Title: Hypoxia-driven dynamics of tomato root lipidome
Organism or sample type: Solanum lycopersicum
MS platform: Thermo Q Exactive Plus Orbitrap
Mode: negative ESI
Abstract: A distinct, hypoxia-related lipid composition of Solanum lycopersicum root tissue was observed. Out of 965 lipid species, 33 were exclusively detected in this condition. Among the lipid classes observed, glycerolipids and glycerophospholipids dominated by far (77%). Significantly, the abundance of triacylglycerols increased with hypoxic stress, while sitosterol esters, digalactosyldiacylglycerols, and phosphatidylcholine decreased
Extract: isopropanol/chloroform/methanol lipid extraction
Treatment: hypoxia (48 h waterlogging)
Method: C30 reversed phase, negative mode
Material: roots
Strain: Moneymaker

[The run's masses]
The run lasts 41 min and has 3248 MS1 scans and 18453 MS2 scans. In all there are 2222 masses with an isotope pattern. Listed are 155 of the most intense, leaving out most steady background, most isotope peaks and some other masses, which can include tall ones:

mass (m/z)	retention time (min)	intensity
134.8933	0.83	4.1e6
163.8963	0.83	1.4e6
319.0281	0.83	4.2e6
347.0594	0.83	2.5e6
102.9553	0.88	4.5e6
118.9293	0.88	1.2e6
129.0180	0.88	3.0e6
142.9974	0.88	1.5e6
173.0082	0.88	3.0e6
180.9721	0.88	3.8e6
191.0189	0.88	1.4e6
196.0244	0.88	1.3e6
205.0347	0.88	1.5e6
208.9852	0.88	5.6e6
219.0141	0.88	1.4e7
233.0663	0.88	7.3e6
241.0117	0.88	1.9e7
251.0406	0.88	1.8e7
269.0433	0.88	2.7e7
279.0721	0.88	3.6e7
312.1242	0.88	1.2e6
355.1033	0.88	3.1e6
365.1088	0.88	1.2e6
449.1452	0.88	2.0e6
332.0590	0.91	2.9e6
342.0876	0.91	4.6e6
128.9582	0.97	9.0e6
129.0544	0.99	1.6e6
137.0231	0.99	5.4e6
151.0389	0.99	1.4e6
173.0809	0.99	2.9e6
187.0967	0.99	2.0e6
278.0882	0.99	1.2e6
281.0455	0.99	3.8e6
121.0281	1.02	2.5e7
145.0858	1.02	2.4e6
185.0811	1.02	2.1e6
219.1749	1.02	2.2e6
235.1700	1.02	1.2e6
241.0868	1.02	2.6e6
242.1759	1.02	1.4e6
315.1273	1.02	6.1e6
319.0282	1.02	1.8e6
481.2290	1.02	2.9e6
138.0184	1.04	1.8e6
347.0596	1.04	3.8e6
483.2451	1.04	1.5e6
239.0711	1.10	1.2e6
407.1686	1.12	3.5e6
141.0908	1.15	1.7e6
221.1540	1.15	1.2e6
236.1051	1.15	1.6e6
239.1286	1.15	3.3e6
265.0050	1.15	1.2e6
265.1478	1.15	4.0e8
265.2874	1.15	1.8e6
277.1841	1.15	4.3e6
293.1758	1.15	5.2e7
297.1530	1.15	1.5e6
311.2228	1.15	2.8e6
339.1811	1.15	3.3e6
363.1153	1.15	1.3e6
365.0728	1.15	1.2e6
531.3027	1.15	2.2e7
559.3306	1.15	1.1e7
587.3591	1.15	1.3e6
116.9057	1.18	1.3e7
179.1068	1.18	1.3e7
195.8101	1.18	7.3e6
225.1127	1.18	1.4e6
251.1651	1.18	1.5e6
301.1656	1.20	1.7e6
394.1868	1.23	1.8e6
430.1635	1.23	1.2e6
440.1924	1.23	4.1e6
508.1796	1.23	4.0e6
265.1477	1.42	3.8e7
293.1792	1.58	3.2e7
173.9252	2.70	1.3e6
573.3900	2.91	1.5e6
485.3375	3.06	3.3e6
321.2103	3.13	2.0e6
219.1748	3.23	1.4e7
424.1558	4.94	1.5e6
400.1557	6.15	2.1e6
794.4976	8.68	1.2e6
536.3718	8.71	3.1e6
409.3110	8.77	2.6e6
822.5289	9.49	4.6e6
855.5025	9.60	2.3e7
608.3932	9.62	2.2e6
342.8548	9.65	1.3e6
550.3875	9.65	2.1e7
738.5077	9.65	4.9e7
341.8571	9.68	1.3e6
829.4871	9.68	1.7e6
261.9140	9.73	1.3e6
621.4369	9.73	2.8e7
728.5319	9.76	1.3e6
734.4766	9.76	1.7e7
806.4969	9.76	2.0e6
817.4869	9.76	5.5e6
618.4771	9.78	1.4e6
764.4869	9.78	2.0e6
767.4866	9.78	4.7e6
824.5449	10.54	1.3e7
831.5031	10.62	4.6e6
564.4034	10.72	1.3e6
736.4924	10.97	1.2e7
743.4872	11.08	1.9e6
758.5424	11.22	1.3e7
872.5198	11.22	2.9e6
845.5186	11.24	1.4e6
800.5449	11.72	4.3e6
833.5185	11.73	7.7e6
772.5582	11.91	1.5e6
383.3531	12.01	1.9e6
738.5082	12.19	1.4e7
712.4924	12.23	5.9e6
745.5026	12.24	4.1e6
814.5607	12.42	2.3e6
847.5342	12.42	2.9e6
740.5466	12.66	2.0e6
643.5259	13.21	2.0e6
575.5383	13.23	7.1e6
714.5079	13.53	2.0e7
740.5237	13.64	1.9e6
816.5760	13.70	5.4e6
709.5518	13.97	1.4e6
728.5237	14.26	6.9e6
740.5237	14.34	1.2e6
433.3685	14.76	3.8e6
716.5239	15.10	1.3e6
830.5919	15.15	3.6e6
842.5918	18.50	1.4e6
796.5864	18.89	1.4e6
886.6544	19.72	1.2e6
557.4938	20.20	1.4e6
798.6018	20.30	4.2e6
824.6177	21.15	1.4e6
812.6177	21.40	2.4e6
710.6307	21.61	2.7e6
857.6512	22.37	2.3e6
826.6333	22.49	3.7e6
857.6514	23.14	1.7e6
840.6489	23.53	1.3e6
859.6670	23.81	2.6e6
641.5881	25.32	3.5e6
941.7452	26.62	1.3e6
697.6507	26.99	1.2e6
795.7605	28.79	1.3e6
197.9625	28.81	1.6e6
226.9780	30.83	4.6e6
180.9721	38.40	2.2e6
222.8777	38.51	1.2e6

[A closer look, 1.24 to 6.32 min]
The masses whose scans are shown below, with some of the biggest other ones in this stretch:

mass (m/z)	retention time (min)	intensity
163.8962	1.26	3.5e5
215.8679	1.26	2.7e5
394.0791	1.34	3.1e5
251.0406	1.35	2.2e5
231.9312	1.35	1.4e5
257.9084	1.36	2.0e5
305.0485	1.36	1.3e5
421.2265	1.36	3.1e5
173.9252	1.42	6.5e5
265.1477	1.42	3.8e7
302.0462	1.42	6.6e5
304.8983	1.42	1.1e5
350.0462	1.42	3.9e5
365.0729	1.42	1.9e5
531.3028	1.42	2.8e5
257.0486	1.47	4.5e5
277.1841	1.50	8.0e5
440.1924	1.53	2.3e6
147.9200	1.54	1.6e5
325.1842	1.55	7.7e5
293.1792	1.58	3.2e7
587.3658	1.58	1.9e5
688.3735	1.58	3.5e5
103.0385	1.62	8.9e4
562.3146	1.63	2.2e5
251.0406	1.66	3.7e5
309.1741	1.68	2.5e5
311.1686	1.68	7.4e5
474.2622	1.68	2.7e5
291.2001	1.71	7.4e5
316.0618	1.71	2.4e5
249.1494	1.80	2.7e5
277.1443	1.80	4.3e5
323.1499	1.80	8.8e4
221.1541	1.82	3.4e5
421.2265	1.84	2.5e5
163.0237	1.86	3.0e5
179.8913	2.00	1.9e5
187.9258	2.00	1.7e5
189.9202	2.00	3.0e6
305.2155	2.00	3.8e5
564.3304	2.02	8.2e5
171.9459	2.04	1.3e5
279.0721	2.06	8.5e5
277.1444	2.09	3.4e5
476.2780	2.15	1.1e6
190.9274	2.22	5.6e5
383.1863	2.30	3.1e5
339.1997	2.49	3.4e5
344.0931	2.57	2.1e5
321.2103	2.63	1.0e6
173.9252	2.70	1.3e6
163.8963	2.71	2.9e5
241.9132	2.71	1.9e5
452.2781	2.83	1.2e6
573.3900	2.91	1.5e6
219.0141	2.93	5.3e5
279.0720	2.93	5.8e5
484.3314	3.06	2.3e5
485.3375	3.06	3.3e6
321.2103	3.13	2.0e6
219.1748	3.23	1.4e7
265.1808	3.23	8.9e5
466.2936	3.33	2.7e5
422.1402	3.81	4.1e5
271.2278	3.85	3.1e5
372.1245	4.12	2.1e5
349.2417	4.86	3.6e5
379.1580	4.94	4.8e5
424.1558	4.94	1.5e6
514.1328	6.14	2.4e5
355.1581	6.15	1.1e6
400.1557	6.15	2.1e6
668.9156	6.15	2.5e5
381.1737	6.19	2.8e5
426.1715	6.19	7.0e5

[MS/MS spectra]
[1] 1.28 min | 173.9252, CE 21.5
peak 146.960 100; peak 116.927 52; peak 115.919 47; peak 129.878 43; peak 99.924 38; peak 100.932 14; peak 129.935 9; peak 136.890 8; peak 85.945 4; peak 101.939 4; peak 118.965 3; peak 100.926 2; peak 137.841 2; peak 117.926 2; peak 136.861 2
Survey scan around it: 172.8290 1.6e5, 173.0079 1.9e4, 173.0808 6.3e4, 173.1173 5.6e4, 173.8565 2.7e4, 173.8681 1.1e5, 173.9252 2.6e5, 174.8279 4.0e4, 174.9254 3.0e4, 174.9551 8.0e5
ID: Reads as inorganic or metal-containing ion.

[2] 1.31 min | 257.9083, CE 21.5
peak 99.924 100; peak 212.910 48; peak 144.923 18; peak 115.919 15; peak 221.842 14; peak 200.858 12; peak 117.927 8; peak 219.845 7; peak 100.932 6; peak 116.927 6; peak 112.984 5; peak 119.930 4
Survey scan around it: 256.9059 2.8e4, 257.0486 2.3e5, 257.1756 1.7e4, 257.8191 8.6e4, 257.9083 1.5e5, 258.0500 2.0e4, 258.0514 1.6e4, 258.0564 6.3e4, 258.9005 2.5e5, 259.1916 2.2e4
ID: Reads as inorganic or metal-containing ion. The spectrum may be mixed.

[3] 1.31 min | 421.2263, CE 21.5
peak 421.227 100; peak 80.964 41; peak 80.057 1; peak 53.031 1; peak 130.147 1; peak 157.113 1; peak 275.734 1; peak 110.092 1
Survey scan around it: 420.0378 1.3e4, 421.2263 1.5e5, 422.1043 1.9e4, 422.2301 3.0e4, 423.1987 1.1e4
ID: [M-H]- of C20H38O7S; best candidate, uncertain: Docusate, CCCCC(CC)COC(=O)CC(C(=O)OCC(CC)CCCC)S(=O)(=O)O.

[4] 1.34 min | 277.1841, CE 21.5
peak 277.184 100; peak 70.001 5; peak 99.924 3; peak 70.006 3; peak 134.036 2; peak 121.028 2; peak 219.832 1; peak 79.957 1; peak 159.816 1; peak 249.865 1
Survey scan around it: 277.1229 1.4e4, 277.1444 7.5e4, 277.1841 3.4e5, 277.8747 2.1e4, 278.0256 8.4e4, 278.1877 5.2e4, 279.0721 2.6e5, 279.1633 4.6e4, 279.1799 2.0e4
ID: Ion formula probably C14H29O3S-. This scan alone may not settle the call.

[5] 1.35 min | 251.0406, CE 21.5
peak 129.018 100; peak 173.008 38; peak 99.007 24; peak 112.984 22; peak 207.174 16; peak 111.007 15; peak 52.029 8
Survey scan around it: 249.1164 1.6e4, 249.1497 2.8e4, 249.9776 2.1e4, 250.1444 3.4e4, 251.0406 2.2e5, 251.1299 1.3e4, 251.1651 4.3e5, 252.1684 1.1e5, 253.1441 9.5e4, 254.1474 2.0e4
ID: The ion is C8H11O9-. The spectrum may be mixed.

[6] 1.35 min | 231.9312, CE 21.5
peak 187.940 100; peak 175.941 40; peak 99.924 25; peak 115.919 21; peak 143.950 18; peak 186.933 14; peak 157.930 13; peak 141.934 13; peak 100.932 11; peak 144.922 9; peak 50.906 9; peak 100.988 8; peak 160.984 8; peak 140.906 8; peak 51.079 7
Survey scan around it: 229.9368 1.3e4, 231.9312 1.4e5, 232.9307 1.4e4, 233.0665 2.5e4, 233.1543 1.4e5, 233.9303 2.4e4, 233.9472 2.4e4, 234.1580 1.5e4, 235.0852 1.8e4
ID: Reads as inorganic or metal-containing ion.

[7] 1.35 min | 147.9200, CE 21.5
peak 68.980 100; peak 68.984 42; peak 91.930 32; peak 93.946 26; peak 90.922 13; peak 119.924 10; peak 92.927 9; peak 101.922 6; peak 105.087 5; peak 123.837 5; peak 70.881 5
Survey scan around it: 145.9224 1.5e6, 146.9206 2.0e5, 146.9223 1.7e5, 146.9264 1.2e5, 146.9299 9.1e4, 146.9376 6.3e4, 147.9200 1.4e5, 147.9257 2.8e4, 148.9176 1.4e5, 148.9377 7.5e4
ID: Reads as inorganic or metal-containing ion.

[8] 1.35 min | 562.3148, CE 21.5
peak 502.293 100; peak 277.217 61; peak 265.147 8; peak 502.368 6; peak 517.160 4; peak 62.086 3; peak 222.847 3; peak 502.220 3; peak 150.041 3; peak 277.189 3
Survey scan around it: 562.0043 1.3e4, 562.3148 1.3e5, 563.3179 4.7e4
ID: Lipid: LPC 18:3 (C26H48NO7P, [M+HCOO]-).
Peaks:
- 502.293: C25H45NO7P- (loss of C2H4O2)
- 277.217: C18H29O2-

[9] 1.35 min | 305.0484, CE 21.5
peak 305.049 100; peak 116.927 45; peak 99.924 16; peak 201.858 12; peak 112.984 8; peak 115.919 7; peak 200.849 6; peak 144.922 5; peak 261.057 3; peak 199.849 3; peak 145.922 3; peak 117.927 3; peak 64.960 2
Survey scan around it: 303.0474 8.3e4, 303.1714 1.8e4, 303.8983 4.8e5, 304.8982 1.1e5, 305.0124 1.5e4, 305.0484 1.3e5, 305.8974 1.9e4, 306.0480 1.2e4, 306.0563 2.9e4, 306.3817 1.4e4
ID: Reads as inorganic or metal-containing ion. The spectrum may be mixed.

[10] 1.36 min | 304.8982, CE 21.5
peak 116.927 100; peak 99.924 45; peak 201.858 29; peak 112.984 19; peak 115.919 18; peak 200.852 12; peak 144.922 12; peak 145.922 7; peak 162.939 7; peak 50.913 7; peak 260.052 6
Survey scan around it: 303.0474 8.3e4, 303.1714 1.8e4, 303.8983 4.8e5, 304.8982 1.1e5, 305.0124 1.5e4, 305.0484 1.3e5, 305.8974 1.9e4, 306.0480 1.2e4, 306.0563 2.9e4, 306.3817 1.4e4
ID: Reads as inorganic or metal-containing ion. The spectrum may be mixed.

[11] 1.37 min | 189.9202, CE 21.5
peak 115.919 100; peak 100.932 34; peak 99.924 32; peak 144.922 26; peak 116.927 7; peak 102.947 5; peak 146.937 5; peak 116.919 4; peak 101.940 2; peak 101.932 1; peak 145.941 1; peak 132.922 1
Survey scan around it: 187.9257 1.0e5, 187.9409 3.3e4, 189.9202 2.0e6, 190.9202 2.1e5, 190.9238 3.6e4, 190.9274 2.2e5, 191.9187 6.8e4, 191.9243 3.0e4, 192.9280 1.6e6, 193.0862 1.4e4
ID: Reads as inorganic or metal-containing ion.

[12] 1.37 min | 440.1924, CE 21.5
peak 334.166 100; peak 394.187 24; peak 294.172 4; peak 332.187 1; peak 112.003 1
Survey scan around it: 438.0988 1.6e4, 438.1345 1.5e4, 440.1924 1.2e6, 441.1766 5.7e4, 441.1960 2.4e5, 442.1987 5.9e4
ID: The ion is C21H30NO9-.
Peaks:
- 394.187: C20H28NO7- (loss of CH2O2)
- 334.166: C18H24NO5- (loss of C3H6O4)

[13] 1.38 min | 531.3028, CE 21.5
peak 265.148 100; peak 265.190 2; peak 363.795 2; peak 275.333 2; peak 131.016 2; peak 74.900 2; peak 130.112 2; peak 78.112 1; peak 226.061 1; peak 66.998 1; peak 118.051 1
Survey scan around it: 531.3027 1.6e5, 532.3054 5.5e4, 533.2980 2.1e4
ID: Ion formula probably C24H51O8S2-. This ion alone may not settle the call.
Peaks:
- 265.148: C12H25O4S-

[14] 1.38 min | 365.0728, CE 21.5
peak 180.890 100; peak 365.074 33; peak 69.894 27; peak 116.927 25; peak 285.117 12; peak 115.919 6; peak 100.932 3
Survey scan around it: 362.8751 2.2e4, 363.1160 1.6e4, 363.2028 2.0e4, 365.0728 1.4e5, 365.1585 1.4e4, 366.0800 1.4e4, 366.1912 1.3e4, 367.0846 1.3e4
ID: Reads as inorganic or metal-containing ion.

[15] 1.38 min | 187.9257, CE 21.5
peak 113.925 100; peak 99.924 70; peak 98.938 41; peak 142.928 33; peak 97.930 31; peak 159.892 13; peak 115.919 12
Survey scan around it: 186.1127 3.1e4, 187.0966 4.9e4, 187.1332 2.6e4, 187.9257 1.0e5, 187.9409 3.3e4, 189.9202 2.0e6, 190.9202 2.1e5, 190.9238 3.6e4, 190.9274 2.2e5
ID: Reads as inorganic or metal-containing ion.

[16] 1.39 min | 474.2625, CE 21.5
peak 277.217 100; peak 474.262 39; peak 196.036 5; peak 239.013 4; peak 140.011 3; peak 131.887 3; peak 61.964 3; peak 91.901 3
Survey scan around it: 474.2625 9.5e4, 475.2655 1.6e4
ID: lysophosphatidylethanolamine; LPE 18:3; C23H42NO7P; [M-H]-.
Peaks:
- 474.262: C23H41NO7P- precursor
- 277.217: C18H29O2- (loss of C5H12NO5P)

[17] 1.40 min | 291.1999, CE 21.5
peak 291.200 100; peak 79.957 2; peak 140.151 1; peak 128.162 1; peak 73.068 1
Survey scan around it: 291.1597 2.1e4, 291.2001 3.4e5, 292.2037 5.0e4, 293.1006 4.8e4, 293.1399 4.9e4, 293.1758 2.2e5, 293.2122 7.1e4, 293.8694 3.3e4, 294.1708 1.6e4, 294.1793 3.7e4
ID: Ion formula probably C15H31O3S-. This scan alone may not settle the call.

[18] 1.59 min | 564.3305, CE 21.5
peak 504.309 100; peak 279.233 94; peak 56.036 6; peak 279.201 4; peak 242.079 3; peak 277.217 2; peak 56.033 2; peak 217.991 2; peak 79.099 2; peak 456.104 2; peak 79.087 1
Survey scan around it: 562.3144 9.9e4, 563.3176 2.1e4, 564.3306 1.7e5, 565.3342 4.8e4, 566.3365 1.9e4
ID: Level 3: LPC 18:2 | C26H50NO7P | [M+HCOO]-.
Peaks:
- 504.309: C25H47NO7P- (loss of C2H4O2)
- 279.233: C18H31O2-

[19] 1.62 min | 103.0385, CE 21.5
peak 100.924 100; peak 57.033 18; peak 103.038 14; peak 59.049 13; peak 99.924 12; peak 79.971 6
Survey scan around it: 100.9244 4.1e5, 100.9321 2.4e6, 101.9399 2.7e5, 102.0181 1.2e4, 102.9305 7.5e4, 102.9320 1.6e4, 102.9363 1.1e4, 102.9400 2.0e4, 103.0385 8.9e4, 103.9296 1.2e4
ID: No confident formula. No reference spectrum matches. The spectrum may be mixed.

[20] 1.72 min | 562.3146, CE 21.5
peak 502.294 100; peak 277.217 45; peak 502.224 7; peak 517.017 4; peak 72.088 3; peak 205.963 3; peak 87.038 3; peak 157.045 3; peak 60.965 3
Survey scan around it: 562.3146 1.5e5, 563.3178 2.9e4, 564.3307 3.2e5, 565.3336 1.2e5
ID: LPC 18:3, C26H48NO7P, [M+HCOO]-; lysophosphatidylcholine by its class-specific fragments.
Peaks:
- 502.294: C25H45NO7P- (loss of C2H4O2)
- 277.217: C18H29O2-

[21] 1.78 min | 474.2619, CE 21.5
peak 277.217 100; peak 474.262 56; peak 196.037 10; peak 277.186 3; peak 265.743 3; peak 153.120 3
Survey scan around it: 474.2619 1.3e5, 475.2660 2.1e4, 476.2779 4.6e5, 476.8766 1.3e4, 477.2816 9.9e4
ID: Lipid: LPE 18:3 (C23H42NO7P, [M-H]-).
Peaks:
- 474.262: C23H41NO7P- precursor
- 277.217: C18H29O2- (loss of C5H12NO5P)
- 196.037: C5H11NO5P-

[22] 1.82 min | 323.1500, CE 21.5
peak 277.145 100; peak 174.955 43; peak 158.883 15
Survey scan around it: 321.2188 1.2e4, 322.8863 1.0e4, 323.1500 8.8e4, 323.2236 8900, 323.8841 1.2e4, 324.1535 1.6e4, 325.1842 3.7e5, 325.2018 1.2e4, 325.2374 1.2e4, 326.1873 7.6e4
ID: The ion is C17H23O6-.
Peaks:
- 277.145: C16H21O4- (loss of CH2O2)

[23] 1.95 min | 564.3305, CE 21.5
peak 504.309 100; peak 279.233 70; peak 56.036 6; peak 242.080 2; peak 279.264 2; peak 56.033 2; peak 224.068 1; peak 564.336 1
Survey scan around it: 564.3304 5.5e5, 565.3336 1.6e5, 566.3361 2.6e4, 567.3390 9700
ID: Lipid: LPC 18:2 (C26H50NO7P, [M+HCOO]-).
Peaks:
- 564.336: C27H51NO9P- precursor
- 504.309: C25H47NO7P- (loss of C2H4O2)
- 279.233: C18H31O2-

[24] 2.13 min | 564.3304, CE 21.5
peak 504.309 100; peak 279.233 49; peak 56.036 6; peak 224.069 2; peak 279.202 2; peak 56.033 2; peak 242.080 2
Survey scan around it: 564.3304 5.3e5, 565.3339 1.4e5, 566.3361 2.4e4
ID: Fragments are those of a lysophosphatidylcholine. Mass fits LPC 18:2, C26H50NO7P, as [M+HCOO]-.
Peaks:
- 504.309: C25H47NO7P- (loss of C2H4O2)
- 279.233: C18H31O2-

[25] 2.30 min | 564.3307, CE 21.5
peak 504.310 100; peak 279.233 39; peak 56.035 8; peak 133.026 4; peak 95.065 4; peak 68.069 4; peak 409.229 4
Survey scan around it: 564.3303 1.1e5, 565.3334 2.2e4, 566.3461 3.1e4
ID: lysophosphatidylcholine; LPC 18:2; C26H50NO7P; [M+HCOO]-.
Peaks:
- 504.310: C25H47NO7P- (loss of C2H4O2)
- 279.233: C18H31O2-

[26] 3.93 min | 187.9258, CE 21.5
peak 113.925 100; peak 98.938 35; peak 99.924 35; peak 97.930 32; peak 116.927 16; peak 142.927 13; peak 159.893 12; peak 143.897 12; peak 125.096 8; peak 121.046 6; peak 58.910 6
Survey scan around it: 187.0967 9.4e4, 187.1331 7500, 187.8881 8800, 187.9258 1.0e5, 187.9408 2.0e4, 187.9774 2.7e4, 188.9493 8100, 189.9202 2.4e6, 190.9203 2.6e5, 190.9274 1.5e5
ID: Reads as inorganic or metal-containing ion.

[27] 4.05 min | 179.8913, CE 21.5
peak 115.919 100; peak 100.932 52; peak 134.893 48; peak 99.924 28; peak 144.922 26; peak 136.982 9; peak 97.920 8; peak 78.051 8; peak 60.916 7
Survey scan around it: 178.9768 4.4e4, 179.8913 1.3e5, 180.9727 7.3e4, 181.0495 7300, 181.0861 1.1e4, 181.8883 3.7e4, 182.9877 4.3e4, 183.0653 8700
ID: Reads as inorganic or metal-containing ion.

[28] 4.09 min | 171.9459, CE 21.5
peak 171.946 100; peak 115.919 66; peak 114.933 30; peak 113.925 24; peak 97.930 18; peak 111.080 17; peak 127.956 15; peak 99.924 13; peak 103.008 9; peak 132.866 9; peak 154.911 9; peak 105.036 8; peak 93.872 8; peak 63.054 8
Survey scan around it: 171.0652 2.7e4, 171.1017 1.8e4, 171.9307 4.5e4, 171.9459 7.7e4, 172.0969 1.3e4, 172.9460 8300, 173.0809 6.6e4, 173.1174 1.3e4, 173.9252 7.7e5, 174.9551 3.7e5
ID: Reads as inorganic or metal-containing ion.

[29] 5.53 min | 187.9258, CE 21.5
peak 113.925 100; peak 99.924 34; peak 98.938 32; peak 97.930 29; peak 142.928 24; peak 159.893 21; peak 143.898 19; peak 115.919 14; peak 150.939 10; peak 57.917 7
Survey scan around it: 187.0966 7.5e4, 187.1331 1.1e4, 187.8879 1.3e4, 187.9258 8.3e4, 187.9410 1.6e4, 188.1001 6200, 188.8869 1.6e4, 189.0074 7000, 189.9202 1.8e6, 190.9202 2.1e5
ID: Reads as inorganic or metal-containing ion.

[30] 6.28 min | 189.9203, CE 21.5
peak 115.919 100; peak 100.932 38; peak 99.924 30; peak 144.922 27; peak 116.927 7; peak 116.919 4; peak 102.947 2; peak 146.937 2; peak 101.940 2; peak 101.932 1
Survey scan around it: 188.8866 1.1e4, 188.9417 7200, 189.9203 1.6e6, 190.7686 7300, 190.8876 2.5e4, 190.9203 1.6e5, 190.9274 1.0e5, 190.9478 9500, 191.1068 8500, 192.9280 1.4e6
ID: Reads as inorganic or metal-containing ion.

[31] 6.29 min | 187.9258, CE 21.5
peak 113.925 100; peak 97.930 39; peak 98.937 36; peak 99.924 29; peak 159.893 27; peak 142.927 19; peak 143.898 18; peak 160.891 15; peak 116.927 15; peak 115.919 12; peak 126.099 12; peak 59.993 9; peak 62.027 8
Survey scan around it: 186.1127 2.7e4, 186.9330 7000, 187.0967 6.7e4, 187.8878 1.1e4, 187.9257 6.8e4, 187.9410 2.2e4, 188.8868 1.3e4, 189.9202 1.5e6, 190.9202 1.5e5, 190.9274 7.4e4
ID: Reads as inorganic or metal-containing ion.

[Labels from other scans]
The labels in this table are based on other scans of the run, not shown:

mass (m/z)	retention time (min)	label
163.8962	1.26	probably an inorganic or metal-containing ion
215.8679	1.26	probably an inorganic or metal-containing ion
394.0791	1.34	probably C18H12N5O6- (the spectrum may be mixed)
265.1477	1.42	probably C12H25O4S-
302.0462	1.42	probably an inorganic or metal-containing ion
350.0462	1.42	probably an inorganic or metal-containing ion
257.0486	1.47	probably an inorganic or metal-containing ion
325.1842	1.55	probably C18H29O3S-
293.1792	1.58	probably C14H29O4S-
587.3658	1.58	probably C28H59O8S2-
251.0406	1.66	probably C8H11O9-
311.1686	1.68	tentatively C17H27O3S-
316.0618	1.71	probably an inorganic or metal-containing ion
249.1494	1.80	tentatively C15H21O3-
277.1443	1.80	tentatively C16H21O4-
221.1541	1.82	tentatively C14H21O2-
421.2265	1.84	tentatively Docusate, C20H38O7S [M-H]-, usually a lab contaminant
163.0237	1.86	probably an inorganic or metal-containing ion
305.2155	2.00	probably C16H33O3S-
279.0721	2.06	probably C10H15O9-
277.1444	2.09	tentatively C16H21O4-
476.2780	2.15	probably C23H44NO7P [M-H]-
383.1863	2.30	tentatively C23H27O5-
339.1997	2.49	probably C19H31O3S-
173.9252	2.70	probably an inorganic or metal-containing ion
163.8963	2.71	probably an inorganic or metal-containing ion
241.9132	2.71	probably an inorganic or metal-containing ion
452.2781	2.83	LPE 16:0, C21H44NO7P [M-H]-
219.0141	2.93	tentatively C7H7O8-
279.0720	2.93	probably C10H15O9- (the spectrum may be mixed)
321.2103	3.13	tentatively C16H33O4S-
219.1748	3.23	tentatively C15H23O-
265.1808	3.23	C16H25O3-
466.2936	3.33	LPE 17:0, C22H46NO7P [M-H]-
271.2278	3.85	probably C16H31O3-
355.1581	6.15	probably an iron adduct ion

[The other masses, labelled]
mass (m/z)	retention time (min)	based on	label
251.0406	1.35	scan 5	probably C8H11O9- (the spectrum may be mixed)
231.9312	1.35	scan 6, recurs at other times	probably an inorganic or metal-containing ion (perhaps background, or a peak's tail)
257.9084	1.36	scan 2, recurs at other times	probably an inorganic or metal-containing ion (perhaps background, or a peak's tail)
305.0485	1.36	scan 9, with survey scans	probably an isotope peak of 302.0462
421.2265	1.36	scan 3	tentatively Docusate, C20H38O7S [M-H]-, usually a lab contaminant
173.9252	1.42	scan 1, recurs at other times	probably an inorganic or metal-containing ion (perhaps background, or a peak's tail)
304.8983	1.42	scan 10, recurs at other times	probably an inorganic or metal-containing ion (perhaps background, or a peak's tail)
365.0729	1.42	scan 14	probably an inorganic or metal-containing ion
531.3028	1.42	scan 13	tentatively C24H51O8S2-
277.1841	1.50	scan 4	tentatively C14H29O3S-
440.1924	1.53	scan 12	C21H30NO9-
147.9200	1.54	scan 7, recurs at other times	probably an inorganic or metal-containing ion (perhaps background, or a peak's tail)
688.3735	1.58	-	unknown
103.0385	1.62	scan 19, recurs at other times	unknown (perhaps background, or a peak's tail)
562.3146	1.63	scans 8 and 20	LPC 18:3, C26H48NO7P [M+HCOO]-
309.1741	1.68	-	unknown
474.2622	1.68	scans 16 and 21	LPE 18:3, C23H42NO7P [M-H]-
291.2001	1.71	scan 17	tentatively C15H31O3S-
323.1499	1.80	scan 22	C17H23O6-
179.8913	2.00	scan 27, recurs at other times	probably an inorganic or metal-containing ion (perhaps background, or a peak's tail)
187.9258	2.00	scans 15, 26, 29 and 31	probably an inorganic or metal-containing ion
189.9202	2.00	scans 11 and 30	probably an inorganic or metal-containing ion
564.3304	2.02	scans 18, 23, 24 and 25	LPC 18:2, C26H50NO7P [M+HCOO]-
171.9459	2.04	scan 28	probably an inorganic or metal-containing ion
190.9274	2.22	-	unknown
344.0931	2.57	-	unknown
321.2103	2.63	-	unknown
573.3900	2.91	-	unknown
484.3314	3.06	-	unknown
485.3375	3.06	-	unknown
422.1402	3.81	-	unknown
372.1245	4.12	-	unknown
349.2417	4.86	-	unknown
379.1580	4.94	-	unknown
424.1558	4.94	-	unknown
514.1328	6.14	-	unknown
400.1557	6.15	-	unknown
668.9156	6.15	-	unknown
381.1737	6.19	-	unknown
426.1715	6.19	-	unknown